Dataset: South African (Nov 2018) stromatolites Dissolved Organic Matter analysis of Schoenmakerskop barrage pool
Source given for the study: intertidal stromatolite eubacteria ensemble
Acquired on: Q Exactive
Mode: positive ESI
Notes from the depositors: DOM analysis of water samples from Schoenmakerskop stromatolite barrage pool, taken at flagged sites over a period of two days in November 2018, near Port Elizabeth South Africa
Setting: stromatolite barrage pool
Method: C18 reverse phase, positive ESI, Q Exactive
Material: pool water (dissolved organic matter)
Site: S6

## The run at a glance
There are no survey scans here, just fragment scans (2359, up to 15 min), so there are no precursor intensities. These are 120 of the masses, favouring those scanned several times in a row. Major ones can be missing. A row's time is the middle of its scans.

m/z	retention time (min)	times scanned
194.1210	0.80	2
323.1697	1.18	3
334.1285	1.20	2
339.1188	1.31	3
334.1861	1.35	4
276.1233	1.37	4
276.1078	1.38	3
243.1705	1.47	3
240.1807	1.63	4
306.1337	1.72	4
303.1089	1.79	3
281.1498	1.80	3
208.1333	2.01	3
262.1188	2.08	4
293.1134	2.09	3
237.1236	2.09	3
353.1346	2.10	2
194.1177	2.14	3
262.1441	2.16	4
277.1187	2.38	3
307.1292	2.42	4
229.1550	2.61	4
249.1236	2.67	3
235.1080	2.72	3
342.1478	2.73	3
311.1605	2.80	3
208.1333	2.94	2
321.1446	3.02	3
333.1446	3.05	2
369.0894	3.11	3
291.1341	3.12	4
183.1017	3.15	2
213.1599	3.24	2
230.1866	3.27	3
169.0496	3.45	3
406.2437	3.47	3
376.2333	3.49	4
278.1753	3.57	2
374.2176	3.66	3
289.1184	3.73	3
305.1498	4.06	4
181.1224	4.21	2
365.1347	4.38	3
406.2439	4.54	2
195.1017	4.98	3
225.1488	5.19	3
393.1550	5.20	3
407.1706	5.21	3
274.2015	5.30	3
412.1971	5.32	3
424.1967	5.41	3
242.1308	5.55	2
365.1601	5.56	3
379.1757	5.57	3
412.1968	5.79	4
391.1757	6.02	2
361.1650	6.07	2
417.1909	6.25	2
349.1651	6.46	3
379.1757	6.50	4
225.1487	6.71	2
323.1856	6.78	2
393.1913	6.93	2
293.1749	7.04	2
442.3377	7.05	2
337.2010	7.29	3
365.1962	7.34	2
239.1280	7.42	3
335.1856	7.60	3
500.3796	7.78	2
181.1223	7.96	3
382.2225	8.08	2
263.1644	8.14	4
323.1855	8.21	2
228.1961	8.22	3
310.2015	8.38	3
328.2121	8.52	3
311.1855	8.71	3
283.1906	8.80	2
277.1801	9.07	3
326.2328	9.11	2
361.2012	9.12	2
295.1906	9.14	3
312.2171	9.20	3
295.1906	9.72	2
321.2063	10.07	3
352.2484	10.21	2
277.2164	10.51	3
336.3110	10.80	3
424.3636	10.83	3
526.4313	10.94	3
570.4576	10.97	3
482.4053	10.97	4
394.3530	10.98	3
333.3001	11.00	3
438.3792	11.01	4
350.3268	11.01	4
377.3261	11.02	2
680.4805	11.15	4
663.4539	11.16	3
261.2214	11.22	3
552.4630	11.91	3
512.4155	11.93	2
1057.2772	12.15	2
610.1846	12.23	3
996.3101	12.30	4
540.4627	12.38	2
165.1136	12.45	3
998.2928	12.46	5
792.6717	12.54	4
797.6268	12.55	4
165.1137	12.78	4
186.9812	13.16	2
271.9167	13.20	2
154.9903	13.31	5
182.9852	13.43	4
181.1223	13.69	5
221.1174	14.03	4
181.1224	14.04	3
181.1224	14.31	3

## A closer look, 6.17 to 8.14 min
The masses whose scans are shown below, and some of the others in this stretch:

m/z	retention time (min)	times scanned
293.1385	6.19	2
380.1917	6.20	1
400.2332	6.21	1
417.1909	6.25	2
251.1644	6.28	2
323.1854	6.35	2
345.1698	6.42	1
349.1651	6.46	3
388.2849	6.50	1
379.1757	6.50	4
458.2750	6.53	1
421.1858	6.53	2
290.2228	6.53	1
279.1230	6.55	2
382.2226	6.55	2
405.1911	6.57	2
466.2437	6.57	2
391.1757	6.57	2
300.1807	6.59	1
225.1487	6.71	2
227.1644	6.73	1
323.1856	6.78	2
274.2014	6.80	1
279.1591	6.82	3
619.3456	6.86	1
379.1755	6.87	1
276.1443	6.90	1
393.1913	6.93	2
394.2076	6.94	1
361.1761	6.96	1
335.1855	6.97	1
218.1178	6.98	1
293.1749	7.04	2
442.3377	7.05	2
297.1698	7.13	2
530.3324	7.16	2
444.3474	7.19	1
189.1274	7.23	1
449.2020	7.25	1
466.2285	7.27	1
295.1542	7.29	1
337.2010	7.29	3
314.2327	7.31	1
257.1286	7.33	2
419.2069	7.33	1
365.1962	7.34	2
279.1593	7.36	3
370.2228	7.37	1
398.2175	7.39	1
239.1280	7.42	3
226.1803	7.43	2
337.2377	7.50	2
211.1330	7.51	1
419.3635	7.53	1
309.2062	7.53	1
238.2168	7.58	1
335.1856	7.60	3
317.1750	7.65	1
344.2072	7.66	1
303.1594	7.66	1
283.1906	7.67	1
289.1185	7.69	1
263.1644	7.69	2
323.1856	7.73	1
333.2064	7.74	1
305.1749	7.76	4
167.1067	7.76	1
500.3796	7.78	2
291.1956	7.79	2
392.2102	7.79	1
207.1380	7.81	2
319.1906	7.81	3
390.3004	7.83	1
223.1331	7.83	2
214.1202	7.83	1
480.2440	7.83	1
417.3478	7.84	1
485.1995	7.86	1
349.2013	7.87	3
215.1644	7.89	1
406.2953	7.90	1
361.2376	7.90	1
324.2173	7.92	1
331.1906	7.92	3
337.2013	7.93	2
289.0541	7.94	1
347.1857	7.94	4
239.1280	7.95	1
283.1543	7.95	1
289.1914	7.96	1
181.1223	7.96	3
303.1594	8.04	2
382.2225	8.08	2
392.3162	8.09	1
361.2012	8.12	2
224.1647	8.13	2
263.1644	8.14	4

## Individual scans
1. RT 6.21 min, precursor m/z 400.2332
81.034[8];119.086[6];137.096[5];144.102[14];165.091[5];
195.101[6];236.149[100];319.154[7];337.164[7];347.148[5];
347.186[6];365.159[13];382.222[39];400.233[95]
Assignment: Tentative composition C20H34NO7+. Confidence 0.79.
Assigned peaks:
  400.233 C20H34NO7+ (precursor)
  382.222 C20H32NO6+ (H2O lost)
  337.164 C18H25O6+
  319.154 C18H23O5+
  236.149 C10H22NO5+
  195.101 C11H15O3+
  165.091 C10H13O2+
  144.102 C7H14NO2+
  137.096 C9H13O+
  119.086 C9H11+
  81.034 C5H5O+

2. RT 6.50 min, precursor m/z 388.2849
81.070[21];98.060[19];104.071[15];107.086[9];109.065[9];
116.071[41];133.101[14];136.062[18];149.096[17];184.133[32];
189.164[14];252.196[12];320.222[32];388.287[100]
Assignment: Tentative composition C24H38NO3+. Confidence 0.82.
Assigned peaks:
  388.287 C24H38NO3+ (precursor)
  320.222 C19H30NO3+ (C5H8 lost)
  252.196 C15H26NO2+
  189.164 C14H21+
  184.133 C10H18NO2+
  149.096 C10H13O+
  116.071 C5H10NO2+
  109.065 C7H9O+
  107.086 C8H11+
  104.071 C4H10NO2+
  98.060 C5H8NO+
  81.070 C6H9+

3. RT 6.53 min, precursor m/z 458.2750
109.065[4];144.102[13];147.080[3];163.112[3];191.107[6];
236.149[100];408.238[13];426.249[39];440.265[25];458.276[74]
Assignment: Composition C23H40NO8+; not identified further. Confidence 0.94.
Assigned peaks:
  458.276 C23H40NO8+ (precursor)
  440.265 C23H38NO7+ (H2O lost)
  426.249 C22H36NO7+ (CH4O lost)
  408.238 C22H34NO6+
  236.149 C10H22NO5+
  191.107 C12H15O2+
  144.102 C7H14NO2+

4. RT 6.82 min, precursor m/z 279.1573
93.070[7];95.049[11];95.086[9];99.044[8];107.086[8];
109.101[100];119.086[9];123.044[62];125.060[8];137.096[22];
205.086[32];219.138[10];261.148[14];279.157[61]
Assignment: Composition C14H24NaO4+; not identified further. Another ion of the same compound would help confirm this. Confidence 0.91.
Assigned peaks:
  279.157 C14H24NaO4+ (precursor)
  219.138 C14H19O2+
  137.096 C9H13O+
  125.060 C7H9O2+
  123.044 C7H7O2+
  119.086 C9H11+
  109.101 C8H13+
  107.086 C8H11+
  99.044 C5H7O2+
  95.086 C7H11+
  95.049 C6H7O+
  93.070 C7H9+

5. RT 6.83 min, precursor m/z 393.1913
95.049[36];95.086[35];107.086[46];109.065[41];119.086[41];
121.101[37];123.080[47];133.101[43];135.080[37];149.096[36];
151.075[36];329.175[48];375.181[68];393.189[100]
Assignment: Likely formula C21H28O7 ([M+H]+, ion C21H29O7+). Confidence 0.87.
Assigned peaks:
  393.189 C21H29O7+ (precursor)
  375.181 C21H27O6+ (H2O lost)
  329.175 C20H25O4+ (CH2O2 + H2O lost)
  151.075 C9H11O2+
  149.096 C10H13O+
  135.080 C9H11O+
  119.086 C9H11+
  109.065 C7H9O+
  107.086 C8H11+
  95.086 C7H11+
  95.049 C6H7O+

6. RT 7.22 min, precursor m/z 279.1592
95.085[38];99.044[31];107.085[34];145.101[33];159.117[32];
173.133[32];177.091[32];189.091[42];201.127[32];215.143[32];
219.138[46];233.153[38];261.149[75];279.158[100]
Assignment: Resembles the [M+H]+ spectrum of parthenolide (C=C1C(=O)OC2C1CCC(C)=CCCC1(C)OC21, m/z 249.1485); the precursor differs by +CH2O. So [M+H]+ of C16H22O4. The scaffold is a hypothesis.
Assigned peaks:
  279.158 C16H23O4+ (precursor)
  261.149 C16H21O3+ (H2O lost)
  233.153 C15H21O2+ (CH2O2 lost)
  219.138 C14H19O2+ (C2H4O2 lost)
  215.143 C15H19O+ (CH2O2 + H2O lost)
  201.127 C14H17O+ (C2H6O3 lost)
  189.091 C12H13O2+ (C4H10O2 lost)
  177.091 C11H13O2+
  159.117 C12H15+
  145.101 C11H13+
  107.085 C8H11+
  95.085 C7H11+

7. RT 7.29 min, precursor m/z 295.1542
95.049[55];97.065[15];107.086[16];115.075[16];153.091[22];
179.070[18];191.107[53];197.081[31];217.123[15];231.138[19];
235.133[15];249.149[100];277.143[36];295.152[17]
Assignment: Level 3: related to the [M+H-2H2O]+ ion of Dihydroartemisinin, CC1CCC2C(C)C(O)OC3OC4(C)CCC1C32OO4, with +CH2O2 (+46.0055 Da). That gives C16H23O5+. Treat the relationship as a lead only.
Assigned peaks:
  295.152 C16H23O5+ (precursor)
  277.143 C16H21O4+ (H2O lost)
  249.149 C15H21O3+ (CH2O2 lost)
  235.133 C14H19O3+ (C2H4O2 lost)
  231.138 C15H19O2+ (CH2O2 + H2O lost)
  217.123 C14H17O2+ (C2H6O3 lost)
  197.081 C10H13O4+ (C6H10O lost)
  191.107 C12H15O2+
  179.070 C10H11O3+
  153.091 C9H13O2+
  107.086 C8H11+
  97.065 C6H9O+
  95.049 C6H7O+

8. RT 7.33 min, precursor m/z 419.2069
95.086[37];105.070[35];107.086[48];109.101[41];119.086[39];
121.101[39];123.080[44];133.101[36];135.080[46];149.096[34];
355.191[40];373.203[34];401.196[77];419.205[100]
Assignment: Likely formula C23H30O7 ([M+H]+, ion C23H31O7+). Confidence 0.83.
Assigned peaks:
  419.205 C23H31O7+ (precursor)
  401.196 C23H29O6+ (H2O lost)
  355.191 C22H27O4+ (CH2O2 + H2O lost)
  149.096 C10H13O+
  135.080 C9H11O+
  119.086 C9H11+
  109.101 C8H13+
  107.086 C8H11+
  105.070 C8H9+
  95.086 C7H11+

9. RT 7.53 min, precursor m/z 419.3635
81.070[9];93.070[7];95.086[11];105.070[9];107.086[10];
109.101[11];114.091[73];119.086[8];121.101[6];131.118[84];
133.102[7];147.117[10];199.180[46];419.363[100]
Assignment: Likely formula C26H46N2O2 ([M+H]+, ion C26H47N2O2+). Confidence 0.87.
Assigned peaks:
  419.363 C26H47N2O2+ (precursor)
  199.180 C11H23N2O+
  147.117 C11H15+
  131.118 C6H15N2O+
  119.086 C9H11+
  114.091 C6H12NO+
  109.101 C8H13+
  107.086 C8H11+
  105.070 C8H9+
  95.086 C7H11+
  93.070 C7H9+
  81.070 C6H9+

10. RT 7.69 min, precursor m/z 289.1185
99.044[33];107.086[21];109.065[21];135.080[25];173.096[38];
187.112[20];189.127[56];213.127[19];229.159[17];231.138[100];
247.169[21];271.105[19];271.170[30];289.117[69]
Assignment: Likely formula C15H16N2O4 ([M+H]+, ion C15H17N2O4+). A better scan would help confirm this. Confidence 0.72.
Assigned peaks:
  289.117 C15H17N2O4+ (precursor)
  189.127 C13H17O+ (C2N2O3 lost)
  187.112 C13H15O+
  173.096 C12H13O+
  135.080 C9H11O+
  109.065 C7H9O+
  107.086 C8H11+
  99.044 C5H7O2+
Chance of each structure for C15H16N2O4 [M+H]+:
  28% Apaziquone, Cn1c(C=CCO)c(CO)c2c1C(=O)C=C(N1CC1)C2=O
  72% other

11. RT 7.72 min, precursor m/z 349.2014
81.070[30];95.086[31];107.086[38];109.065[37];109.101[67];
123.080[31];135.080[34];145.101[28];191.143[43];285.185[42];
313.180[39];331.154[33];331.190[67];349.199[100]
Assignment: Composition C20H29O5+; not identified further. Confidence 1.00.
Assigned peaks:
  349.199 C20H29O5+ (precursor)
  331.190 C20H27O4+ (H2O lost)
  313.180 C20H25O3+ (2 H2O lost)
  285.185 C19H25O2+ (CH2O2 + H2O lost)
  191.143 C13H19O+
  145.101 C11H13+
  135.080 C9H11O+
  109.101 C8H13+
  109.065 C7H9O+
  107.086 C8H11+
  95.086 C7H11+
  81.070 C6H9+

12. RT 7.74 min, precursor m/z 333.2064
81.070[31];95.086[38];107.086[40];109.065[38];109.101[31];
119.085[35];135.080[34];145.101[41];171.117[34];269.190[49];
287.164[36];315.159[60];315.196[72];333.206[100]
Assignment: Composition C20H29O4+; not identified further. Confidence 1.00.
Assigned peaks:
  333.206 C20H29O4+ (precursor)
  315.196 C20H27O3+ (H2O lost)
  287.164 C18H23O3+ (C2H6O lost)
  269.190 C19H25O+ (CH2O2 + H2O lost)
  171.117 C13H15+
  145.101 C11H13+
  135.080 C9H11O+
  119.085 C9H11+
  109.101 C8H13+
  109.065 C7H9O+
  107.086 C8H11+
  95.086 C7H11+
  81.070 C6H9+

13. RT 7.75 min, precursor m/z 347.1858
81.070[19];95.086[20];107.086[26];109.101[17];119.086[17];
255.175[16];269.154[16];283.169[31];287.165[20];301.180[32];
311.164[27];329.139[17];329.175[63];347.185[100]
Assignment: Composition C20H27O5+; not identified further. Confidence 1.00.
Assigned peaks:
  347.185 C20H27O5+ (precursor)
  329.175 C20H25O4+ (H2O lost)
  311.164 C20H23O3+ (2 H2O lost)
  301.180 C19H25O3+ (CH2O2 lost)
  287.165 C18H23O3+ (C2H4O2 lost)
  283.169 C19H23O2+ (CH2O2 + H2O lost)
  269.154 C18H21O2+ (C2H6O3 lost)
  255.175 C18H23O+ (C2H4O4 lost)
  119.086 C9H11+
  109.101 C8H13+
  107.086 C8H11+
  95.086 C7H11+
  81.070 C6H9+

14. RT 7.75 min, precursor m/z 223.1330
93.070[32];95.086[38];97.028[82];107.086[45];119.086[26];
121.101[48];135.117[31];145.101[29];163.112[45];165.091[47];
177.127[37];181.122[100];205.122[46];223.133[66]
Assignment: Composition C13H19O3+; not identified further. Confidence 0.99.
Assigned peaks:
  223.133 C13H19O3+ (precursor)
  205.122 C13H17O2+ (H2O lost)
  181.122 C11H17O2+ (C2H2O lost)
  177.127 C12H17O+ (CH2O2 lost)
  165.091 C10H13O2+ (C3H6O lost)
  163.112 C11H15O+ (C2H4O2 lost)
  145.101 C11H13+ (C2H6O3 lost)
  135.117 C10H15+ (C3H4O3 lost)
  119.086 C9H11+
  107.086 C8H11+
  97.028 C5H5O2+
  95.086 C7H11+
  93.070 C7H9+

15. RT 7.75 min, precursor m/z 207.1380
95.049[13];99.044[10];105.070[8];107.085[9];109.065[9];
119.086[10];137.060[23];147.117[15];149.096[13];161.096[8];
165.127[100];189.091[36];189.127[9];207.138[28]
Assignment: Composition C13H19O2+; not identified further. Confidence 1.00.
Assigned peaks:
  207.138 C13H19O2+ (precursor)
  189.127 C13H17O+ (H2O lost)
  165.127 C11H17O+ (C2H2O lost)
  161.096 C11H13O+ (C2H6O lost)
  149.096 C10H13O+ (C3H6O lost)
  147.117 C11H15+ (C2H4O2 lost)
  137.060 C8H9O2+ (C5H10 lost)
  119.086 C9H11+ (C4H8O2 lost)
  109.065 C7H9O+ (C6H10O lost)
  107.085 C8H11+
  105.070 C8H9+
  99.044 C5H7O2+
  95.049 C6H7O+
Chance of each structure for C13H18O2 [M+H]+:
  11% 4-Oxo-b-ionone, CC(=O)C=CC1=C(C)C(=O)CCC1(C)C
  6% 3,5,5-trimethyl-4-[(E)-3-oxobut-1-enyl]cyclohex-2-en-1-one, CC(=O)C=CC1C(C)=CC(=O)CC1(C)C
  83% other

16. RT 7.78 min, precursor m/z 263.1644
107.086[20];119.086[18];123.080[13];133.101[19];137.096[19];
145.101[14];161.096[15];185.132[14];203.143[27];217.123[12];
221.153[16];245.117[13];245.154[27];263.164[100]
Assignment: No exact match. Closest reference: parthenolide, C=C1C(=O)OC2C1CCC(C)=CCCC1(C)OC21 ([M+H]+ 249.1485), shifted by +14.0157 (+CH2). That gives C16H22O3 ([M+H]+). The link is tentative.
Assigned peaks:
  263.164 C16H23O3+ (precursor)
  245.154 C16H21O2+ (H2O lost)
  217.123 C14H17O2+ (C2H6O lost)
  203.143 C14H19O+ (C2H4O2 lost)
  185.132 C14H17+ (C2H6O3 lost)
  161.096 C11H13O+
  145.101 C11H13+
  137.096 C9H13O+
  119.086 C9H11+
  107.086 C8H11+

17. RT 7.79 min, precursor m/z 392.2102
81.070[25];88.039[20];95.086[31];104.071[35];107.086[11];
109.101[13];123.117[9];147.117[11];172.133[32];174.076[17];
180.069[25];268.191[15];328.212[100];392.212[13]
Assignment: Likely formula C18H33NO6S ([M+H]+, ion C18H34NO6S+). A better scan would help confirm this. Confidence 0.72.
Assigned peaks:
  392.212 C18H34NO6S+ (precursor)
  328.212 C17H30NO5+ (CH4OS lost)
  268.191 C15H26NO3+
  180.069 C6H14NO3S+
  174.076 C7H12NO4+
  172.133 C9H18NO2+
  147.117 C11H15+
  123.117 C9H15+
  109.101 C8H13+
  107.086 C8H11+
  104.071 C4H10NO2+
  95.086 C7H11+
  88.039 C3H6NO2+
  81.070 C6H9+

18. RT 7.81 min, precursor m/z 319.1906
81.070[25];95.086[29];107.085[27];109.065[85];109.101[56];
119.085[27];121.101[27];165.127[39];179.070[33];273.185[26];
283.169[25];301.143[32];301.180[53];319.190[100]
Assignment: Composition C19H27O4+; not identified further. Confidence 0.99.
Assigned peaks:
  319.190 C19H27O4+ (precursor)
  301.180 C19H25O3+ (H2O lost)
  283.169 C19H23O2+ (2 H2O lost)
  273.185 C18H25O2+ (CH2O2 lost)
  179.070 C10H11O3+
  165.127 C11H17O+
  119.085 C9H11+
  109.101 C8H13+
  109.065 C7H9O+
  107.085 C8H11+
  95.086 C7H11+
  81.070 C6H9+

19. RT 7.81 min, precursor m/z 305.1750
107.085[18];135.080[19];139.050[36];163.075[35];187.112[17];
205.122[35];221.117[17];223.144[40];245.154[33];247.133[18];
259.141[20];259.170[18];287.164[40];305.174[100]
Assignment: Composition C18H25O4+; not identified further. Confidence 0.99.
Assigned peaks:
  305.174 C18H25O4+ (precursor)
  287.164 C18H23O3+ (H2O lost)
  259.170 C17H23O2+ (CH2O2 lost)
  247.133 C15H19O3+ (C3H6O lost)
  245.154 C16H21O2+ (C2H4O2 lost)
  221.117 C13H17O3+ (C5H8O lost)
  205.122 C13H17O2+
  187.112 C13H15O+
  163.075 C10H11O2+
  135.080 C9H11O+
  107.085 C8H11+

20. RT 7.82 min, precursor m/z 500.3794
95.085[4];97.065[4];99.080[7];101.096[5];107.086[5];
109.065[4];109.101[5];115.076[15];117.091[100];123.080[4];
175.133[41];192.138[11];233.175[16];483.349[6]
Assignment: [M+NH4]+ of C24H50O9, probably PPG (8), CC(O)COC(C)COC(C)COC(C)COC(C)COC(C)COC(C)COC(C)CO. Confidence 0.73. Likely class: Organooxygen compounds.
Assigned peaks:
  233.175 C12H25O4+
  192.138 C12H18NO+
  175.133 C9H19O3+
  117.091 C6H13O2+
  115.076 C6H11O2+
  109.101 C8H13+
  109.065 C7H9O+
  107.086 C8H11+
  101.096 C6H13O+
  99.080 C6H11O+
  97.065 C6H9O+
  95.085 C7H11+
Chance of each structure for C24H50O9 [M+NH4]+:
  73% PPG (8), CC(O)COC(C)COC(C)COC(C)COC(C)COC(C)COC(C)COC(C)CO
  5% OCCCOCCCOCCCOCCCOCCCOCCCOCCCOCCCO
  4% CC(O)COC(C)COC(C)COC(C)COCC(C)OCC(C)OCC(C)OCC(C)O
  18% other

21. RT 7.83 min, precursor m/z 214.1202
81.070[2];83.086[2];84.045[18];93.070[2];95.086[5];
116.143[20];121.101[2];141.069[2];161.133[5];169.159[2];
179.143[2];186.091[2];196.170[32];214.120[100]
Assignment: Composition C12H17NNaO+; not identified further. Another ion of the same compound would help confirm this.

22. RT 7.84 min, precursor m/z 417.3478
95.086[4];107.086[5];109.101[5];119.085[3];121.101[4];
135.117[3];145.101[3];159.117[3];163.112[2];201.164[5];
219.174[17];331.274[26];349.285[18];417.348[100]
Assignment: Mass differences fit C5H8 to 349.285. Tentative formulas, best first: C26H45N2O2+ 0.78. The first would be C26H44N2O2 as [M+H]+. Assuming C26H45N2O2+: fragment formulas: 349.285 C21H37N2O2+, 331.274 C21H35N2O+, 219.174 C15H23O+, 201.164 C15H21+, 163.112 C11H15O+, 159.117 C12H15+, 145.101 C11H13+, 135.117 C10H15+, 119.085 C9H11+, 109.101 C8H13+, 107.086 C8H11+, 95.086 C7H11+. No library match.

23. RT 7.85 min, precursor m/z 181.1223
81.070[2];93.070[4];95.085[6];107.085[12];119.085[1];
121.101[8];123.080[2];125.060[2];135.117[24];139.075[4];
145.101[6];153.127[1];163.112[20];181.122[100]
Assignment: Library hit: Dihydroactinidiolide; C11H16O2; [M+H]+; CC1(C)CCCC2(C)OC(=O)C=C12. (Organoheterocyclic compounds / Benzofurans).
Assigned peaks:
  181.122 C11H17O2+ (precursor)
  163.112 C11H15O+ (H2O lost)
  153.127 C10H17O+ (CO lost)
  145.101 C11H13+ (2 H2O lost)
  139.075 C8H11O2+ (C3H6 lost)
  135.117 C10H15+ (CH2O2 lost)
  125.060 C7H9O2+ (C4H8 lost)
  119.085 C9H11+ (C2H6O2 lost)
  107.085 C8H11+ (C3H6O2 lost)
  95.085 C7H11+ (C4H6O2 lost)
  93.070 C7H9+ (C4H8O2 lost)
  81.070 C6H9+

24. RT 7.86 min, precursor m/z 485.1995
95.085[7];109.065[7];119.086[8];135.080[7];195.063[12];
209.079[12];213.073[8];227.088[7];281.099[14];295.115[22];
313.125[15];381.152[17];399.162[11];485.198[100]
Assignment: Likely formula C21H34O11 ([M+Na]+, ion C21H34NaO11+). Confidence 0.96. Likely class: Carboxylic acids and derivatives.
Assigned peaks:
  485.198 C21H34NaO11+ (precursor)
  399.162 C17H28NaO9+ (C4H6O2 lost)
  381.152 C17H26NaO8+
  313.125 C13H22NaO7+
  295.115 C13H20NaO6+
  281.099 C12H18NaO6+
  227.088 C9H16NaO5+
  213.073 C8H14NaO5+
  209.079 C9H14NaO4+
  195.063 C8H12NaO4+
  135.080 C9H11O+
  119.086 C9H11+
  109.065 C7H9O+
  95.085 C7H11+
Chance of each structure for C21H34O11 [M+Na]+:
  13% COC(=O)CC(C)OC(=O)CC(C)OC(=O)CC(C)OC(=O)CC(C)OC(=O)CC(C)O (in silico)
  87% other

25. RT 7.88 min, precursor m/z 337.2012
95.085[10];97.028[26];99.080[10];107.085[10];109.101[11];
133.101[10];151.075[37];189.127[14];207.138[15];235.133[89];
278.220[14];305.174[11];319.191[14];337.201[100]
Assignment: Composition C19H29O5+; not identified further. Confidence 1.00.
Assigned peaks:
  337.201 C19H29O5+ (precursor)
  319.191 C19H27O4+ (H2O lost)
  305.174 C18H25O4+ (CH4O lost)
  235.133 C14H19O3+
  207.138 C13H19O2+
  189.127 C13H17O+
  151.075 C9H11O2+
  109.101 C8H13+
  107.085 C8H11+
  99.080 C6H11O+
  97.028 C5H5O2+
  95.085 C7H11+

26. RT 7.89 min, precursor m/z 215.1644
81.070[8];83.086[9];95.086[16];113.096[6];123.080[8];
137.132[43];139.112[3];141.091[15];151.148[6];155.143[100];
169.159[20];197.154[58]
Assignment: Likely formula C12H22O3 ([M+H]+, ion C12H23O3+). Confidence 0.97.
Assigned peaks:
  197.154 C12H21O2+ (H2O lost)
  169.159 C11H21O+ (CH2O2 lost)
  155.143 C10H19O+ (C2H4O2 lost)
  151.148 C11H19+ (CH2O2 + H2O lost)
  141.091 C8H13O2+ (C4H10O lost)
  137.132 C10H17+ (C2H6O3 lost)
  113.096 C7H13O+
  95.086 C7H11+
  83.086 C6H11+
  81.070 C6H9+

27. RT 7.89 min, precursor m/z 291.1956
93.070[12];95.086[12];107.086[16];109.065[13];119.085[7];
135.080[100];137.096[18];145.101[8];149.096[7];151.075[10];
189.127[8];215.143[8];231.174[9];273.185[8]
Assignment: Likely formula C18H26O3 ([M+H]+, ion C18H27O3+). Confidence 0.75.
Assigned peaks:
  273.185 C18H25O2+ (H2O lost)
  231.174 C16H23O+ (C2H4O2 lost)
  215.143 C15H19O+ (C3H8O2 lost)
  189.127 C13H17O+
  151.075 C9H11O2+
  149.096 C10H13O+
  145.101 C11H13+
  137.096 C9H13O+
  135.080 C9H11O+
  119.085 C9H11+
  109.065 C7H9O+
  107.086 C8H11+
  95.086 C7H11+
  93.070 C7H9+
Chance of each structure for C18H26O3 [M+H]+:
  9% 15,16-bisnor-13-oxo-8(17),11Elabdadien-19-oic acid, C=C1CCC2C(C)(C(=O)O)CCCC2(C)C1C=CC(C)=O
  4% CC(=O)C=CC=C(C)C=CC12OC1(C)CC(O)CC2(C)C (in silico)
  87% other

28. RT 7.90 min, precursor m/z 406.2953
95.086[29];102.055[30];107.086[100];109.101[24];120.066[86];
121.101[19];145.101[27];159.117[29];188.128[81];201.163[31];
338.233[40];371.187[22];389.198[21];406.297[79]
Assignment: Composition C24H40NO4+; not identified further. Confidence 0.99.
Assigned peaks:
  406.297 C24H40NO4+ (precursor)
  338.233 C19H32NO4+ (C5H8 lost)
  201.163 C15H21+
  188.128 C9H18NO3+
  159.117 C12H15+
  145.101 C11H13+
  120.066 C4H10NO3+
  109.101 C8H13+
  107.086 C8H11+
  102.055 C4H8NO2+
  95.086 C7H11+

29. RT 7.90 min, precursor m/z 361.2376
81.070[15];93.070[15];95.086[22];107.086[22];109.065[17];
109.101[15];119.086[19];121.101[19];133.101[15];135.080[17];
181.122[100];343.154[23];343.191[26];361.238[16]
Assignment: Appears at about the same time as scan 23, and the two masses fit one molecule, C11H16O2, as [M+H]+ there and [2M+H]+ here. The ion is then C22H33O4+.
Assigned peaks:
  361.238 C22H33O4+ (precursor)
  181.122 C11H17O2+
  135.080 C9H11O+
  119.086 C9H11+
  109.101 C8H13+
  109.065 C7H9O+
  107.086 C8H11+
  95.086 C7H11+
  93.070 C7H9+
  81.070 C6H9+

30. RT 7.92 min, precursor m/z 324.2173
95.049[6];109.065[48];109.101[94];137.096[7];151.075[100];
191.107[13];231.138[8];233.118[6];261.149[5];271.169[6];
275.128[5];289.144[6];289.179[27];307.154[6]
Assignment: Composition C18H30NO4+; not identified further. Confidence 1.00.
Assigned peaks:
  289.179 C18H25O3+ (H2O + NH3 lost)
  271.169 C18H23O2+ (2 H2O + NH3 lost)
  261.149 C16H21O3+
  231.138 C15H19O2+
  191.107 C12H15O2+
  151.075 C9H11O2+
  137.096 C9H13O+
  109.101 C8H13+
  109.065 C7H9O+
  95.049 C6H7O+

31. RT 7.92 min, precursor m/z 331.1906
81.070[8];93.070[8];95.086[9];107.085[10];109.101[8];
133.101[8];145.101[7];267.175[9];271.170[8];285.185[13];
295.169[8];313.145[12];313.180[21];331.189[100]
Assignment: Composition C20H27O4+; not identified further. Confidence 1.00.
Assigned peaks:
  331.189 C20H27O4+ (precursor)
  313.180 C20H25O3+ (H2O lost)
  295.169 C20H23O2+ (2 H2O lost)
  285.185 C19H25O2+ (CH2O2 lost)
  271.170 C18H23O2+ (C2H4O2 lost)
  267.175 C19H23O+ (CH2O2 + H2O lost)
  145.101 C11H13+
  109.101 C8H13+
  107.085 C8H11+
  95.086 C7H11+
  93.070 C7H9+
  81.070 C6H9+

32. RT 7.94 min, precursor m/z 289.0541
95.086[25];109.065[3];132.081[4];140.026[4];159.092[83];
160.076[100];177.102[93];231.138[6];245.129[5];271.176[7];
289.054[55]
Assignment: No confident formula. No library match.

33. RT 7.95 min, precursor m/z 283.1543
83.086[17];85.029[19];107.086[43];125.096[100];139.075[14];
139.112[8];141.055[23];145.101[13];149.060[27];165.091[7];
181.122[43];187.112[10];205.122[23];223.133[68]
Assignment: Composition C15H23O5+; not identified further. Confidence 1.00.
Assigned peaks:
  223.133 C13H19O3+ (C2H4O2 lost)
  205.122 C13H17O2+ (C2H6O3 lost)
  187.112 C13H15O+
  181.122 C11H17O2+
  165.091 C10H13O2+
  149.060 C9H9O2+
  145.101 C11H13+
  141.055 C7H9O3+
  139.112 C9H15O+
  139.075 C8H11O2+
  125.096 C8H13O+
  107.086 C8H11+
  85.029 C4H5O2+
  83.086 C6H11+

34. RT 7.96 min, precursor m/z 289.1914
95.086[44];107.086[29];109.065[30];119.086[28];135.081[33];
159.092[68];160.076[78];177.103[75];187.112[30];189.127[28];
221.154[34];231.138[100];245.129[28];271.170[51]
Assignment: Likely formula C17H24N2O2 ([M+H]+, ion C17H25N2O2+). A better scan would help confirm this. Confidence 0.86.
Assigned peaks:
  245.129 C14H17N2O2+ (C3H8 lost)
  231.138 C15H19O2+ (C2H6N2 lost)
  221.154 C14H21O2+ (C3H4N2 lost)
  189.127 C13H17O+
  187.112 C13H15O+
  177.103 C10H13N2O+
  160.076 C10H10NO+
  159.092 C10H11N2+
  135.081 C9H11O+
  119.086 C9H11+
  109.065 C7H9O+
  107.086 C8H11+
  95.086 C7H11+

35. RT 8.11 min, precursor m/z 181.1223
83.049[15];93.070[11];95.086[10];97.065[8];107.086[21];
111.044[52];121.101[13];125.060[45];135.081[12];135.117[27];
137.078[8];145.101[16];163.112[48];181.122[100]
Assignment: Likely formula C11H16O2 ([M+H]+, ion C11H17O2+). Confidence 0.83.
Assigned peaks:
  181.122 C11H17O2+ (precursor)
  163.112 C11H15O+ (H2O lost)
  145.101 C11H13+ (2 H2O lost)
  135.117 C10H15+ (CH2O2 lost)
  135.081 C9H11O+ (C2H6O lost)
  125.060 C7H9O2+ (C4H8 lost)
  111.044 C6H7O2+ (C5H10 lost)
  107.086 C8H11+ (C3H6O2 lost)
  97.065 C6H9O+ (C5H8O lost)
  95.086 C7H11+ (C4H6O2 lost)
  93.070 C7H9+ (C4H8O2 lost)
  83.049 C5H7O+ (C6H10O lost)

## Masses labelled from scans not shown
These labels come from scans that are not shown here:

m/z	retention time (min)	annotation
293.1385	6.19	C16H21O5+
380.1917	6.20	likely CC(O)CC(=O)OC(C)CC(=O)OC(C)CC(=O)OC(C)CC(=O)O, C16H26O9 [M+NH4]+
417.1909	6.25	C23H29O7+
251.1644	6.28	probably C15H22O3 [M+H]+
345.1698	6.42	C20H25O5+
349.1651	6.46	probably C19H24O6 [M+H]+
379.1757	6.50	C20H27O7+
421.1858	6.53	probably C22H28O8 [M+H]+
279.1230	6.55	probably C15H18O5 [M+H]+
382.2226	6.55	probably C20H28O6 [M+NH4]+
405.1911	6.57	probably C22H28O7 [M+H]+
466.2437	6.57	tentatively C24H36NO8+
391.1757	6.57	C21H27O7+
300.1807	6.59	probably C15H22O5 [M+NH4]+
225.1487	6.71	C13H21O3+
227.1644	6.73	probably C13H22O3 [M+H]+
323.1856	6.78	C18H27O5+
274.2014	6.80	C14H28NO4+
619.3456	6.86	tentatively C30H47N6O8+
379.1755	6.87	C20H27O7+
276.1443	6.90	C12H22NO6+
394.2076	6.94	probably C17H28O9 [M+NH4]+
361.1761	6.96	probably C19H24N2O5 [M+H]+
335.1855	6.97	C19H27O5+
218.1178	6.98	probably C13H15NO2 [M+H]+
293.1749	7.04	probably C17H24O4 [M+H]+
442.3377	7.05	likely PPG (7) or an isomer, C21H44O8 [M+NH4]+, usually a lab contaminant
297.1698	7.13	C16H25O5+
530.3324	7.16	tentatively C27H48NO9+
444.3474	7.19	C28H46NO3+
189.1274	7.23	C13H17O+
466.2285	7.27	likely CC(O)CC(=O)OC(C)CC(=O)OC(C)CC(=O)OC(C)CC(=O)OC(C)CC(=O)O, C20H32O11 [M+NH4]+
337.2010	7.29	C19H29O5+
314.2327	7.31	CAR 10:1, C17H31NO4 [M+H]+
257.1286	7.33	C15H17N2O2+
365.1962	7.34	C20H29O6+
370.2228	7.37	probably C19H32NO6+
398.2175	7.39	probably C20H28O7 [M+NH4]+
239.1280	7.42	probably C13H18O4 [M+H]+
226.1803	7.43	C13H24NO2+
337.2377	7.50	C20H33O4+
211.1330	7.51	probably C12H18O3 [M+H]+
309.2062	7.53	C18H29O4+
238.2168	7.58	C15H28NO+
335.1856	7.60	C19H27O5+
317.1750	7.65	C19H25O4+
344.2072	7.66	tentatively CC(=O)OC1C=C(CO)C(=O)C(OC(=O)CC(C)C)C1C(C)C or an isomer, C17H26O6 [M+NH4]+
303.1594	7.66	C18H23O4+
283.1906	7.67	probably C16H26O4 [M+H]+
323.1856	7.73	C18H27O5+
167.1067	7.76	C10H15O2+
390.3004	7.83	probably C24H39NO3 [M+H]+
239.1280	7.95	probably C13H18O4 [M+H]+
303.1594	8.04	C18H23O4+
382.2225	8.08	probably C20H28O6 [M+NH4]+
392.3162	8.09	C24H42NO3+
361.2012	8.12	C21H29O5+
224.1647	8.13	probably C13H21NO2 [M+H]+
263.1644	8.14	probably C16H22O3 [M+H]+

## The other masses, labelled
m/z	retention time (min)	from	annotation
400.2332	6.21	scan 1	tentatively C20H34NO7+
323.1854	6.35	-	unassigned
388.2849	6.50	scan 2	tentatively C24H38NO3+
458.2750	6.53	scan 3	C23H40NO8+
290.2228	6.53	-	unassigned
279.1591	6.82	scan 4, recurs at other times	probably C14H24NaO4+ (perhaps background, or a peak's tail)
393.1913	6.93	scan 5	probably C21H28O7 [M+H]+
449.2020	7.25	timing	probably [M+H]+ of the molecule that gives 466.2285 (C20H32O11)
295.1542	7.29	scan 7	C16H23O5+
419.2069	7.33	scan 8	probably C23H30O7 [M+H]+
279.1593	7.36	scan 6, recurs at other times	probably C16H22O4 [M+H]+ (perhaps background, or a peak's tail)
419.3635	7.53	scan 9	probably C26H46N2O2 [M+H]+
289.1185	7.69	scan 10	probably C15H16N2O4 [M+H]+
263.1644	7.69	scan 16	probably C16H22O3 [M+H]+
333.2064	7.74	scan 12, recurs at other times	C20H29O4+ (perhaps background, or a peak's tail)
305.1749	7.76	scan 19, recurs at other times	C18H25O4+ (perhaps background, or a peak's tail)
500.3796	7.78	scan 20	likely PPG (8), C24H50O9 [M+NH4]+, usually a lab contaminant
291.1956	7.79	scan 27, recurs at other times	probably C18H26O3 [M+H]+ (perhaps background, or a peak's tail)
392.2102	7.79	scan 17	probably C18H33NO6S [M+H]+
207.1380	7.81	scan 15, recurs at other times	C13H19O2+ (perhaps background, or a peak's tail)
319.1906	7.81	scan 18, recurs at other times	C19H27O4+ (perhaps background, or a peak's tail)
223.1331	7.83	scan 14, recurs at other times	C13H19O3+ (perhaps background, or a peak's tail)
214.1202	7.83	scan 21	probably C12H17NNaO+
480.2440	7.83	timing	probably [M+NH4]+ of the molecule that gives 485.1995 (C21H34O11)
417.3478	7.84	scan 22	unassigned
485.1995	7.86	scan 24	probably C21H34O11 [M+Na]+
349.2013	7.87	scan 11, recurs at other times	C20H29O5+ (perhaps background, or a peak's tail)
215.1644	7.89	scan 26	probably C12H22O3 [M+H]+
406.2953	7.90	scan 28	C24H40NO4+
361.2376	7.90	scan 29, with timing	probably [2M+H]+ of the molecule that gives 181.1223 (putatively Dihydroactinidiolide)
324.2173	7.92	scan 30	C18H30NO4+
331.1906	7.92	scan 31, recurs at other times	C20H27O4+ (perhaps background, or a peak's tail)
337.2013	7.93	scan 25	C19H29O5+
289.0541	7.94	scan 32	unassigned
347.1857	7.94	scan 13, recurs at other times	C20H27O5+ (perhaps background, or a peak's tail)
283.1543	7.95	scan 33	C15H23O5+
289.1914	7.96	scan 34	probably C17H24N2O2 [M+H]+
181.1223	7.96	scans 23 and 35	putatively Dihydroactinidiolide, C11H16O2 [M+H]+

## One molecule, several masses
- At 7.27 min, 2 masses probably come from one molecule, likely CC(O)CC(=O)OC(C)CC(=O)OC(C)CC(=O)OC(C)CC(=O)OC(C)CC(=O)O (C20H32O11): 466.2285 [M+NH4]+ and 449.2020 [M+H]+.
- At 7.86 min, 2 masses probably come from one molecule, C21H34O11: 485.1995 [M+Na]+ and 480.2440 [M+NH4]+.
- At 7.96 min, 2 masses probably come from one molecule, putatively Dihydroactinidiolide (C11H16O2): 181.1223 [M+H]+ and 361.2376 [2M+H]+.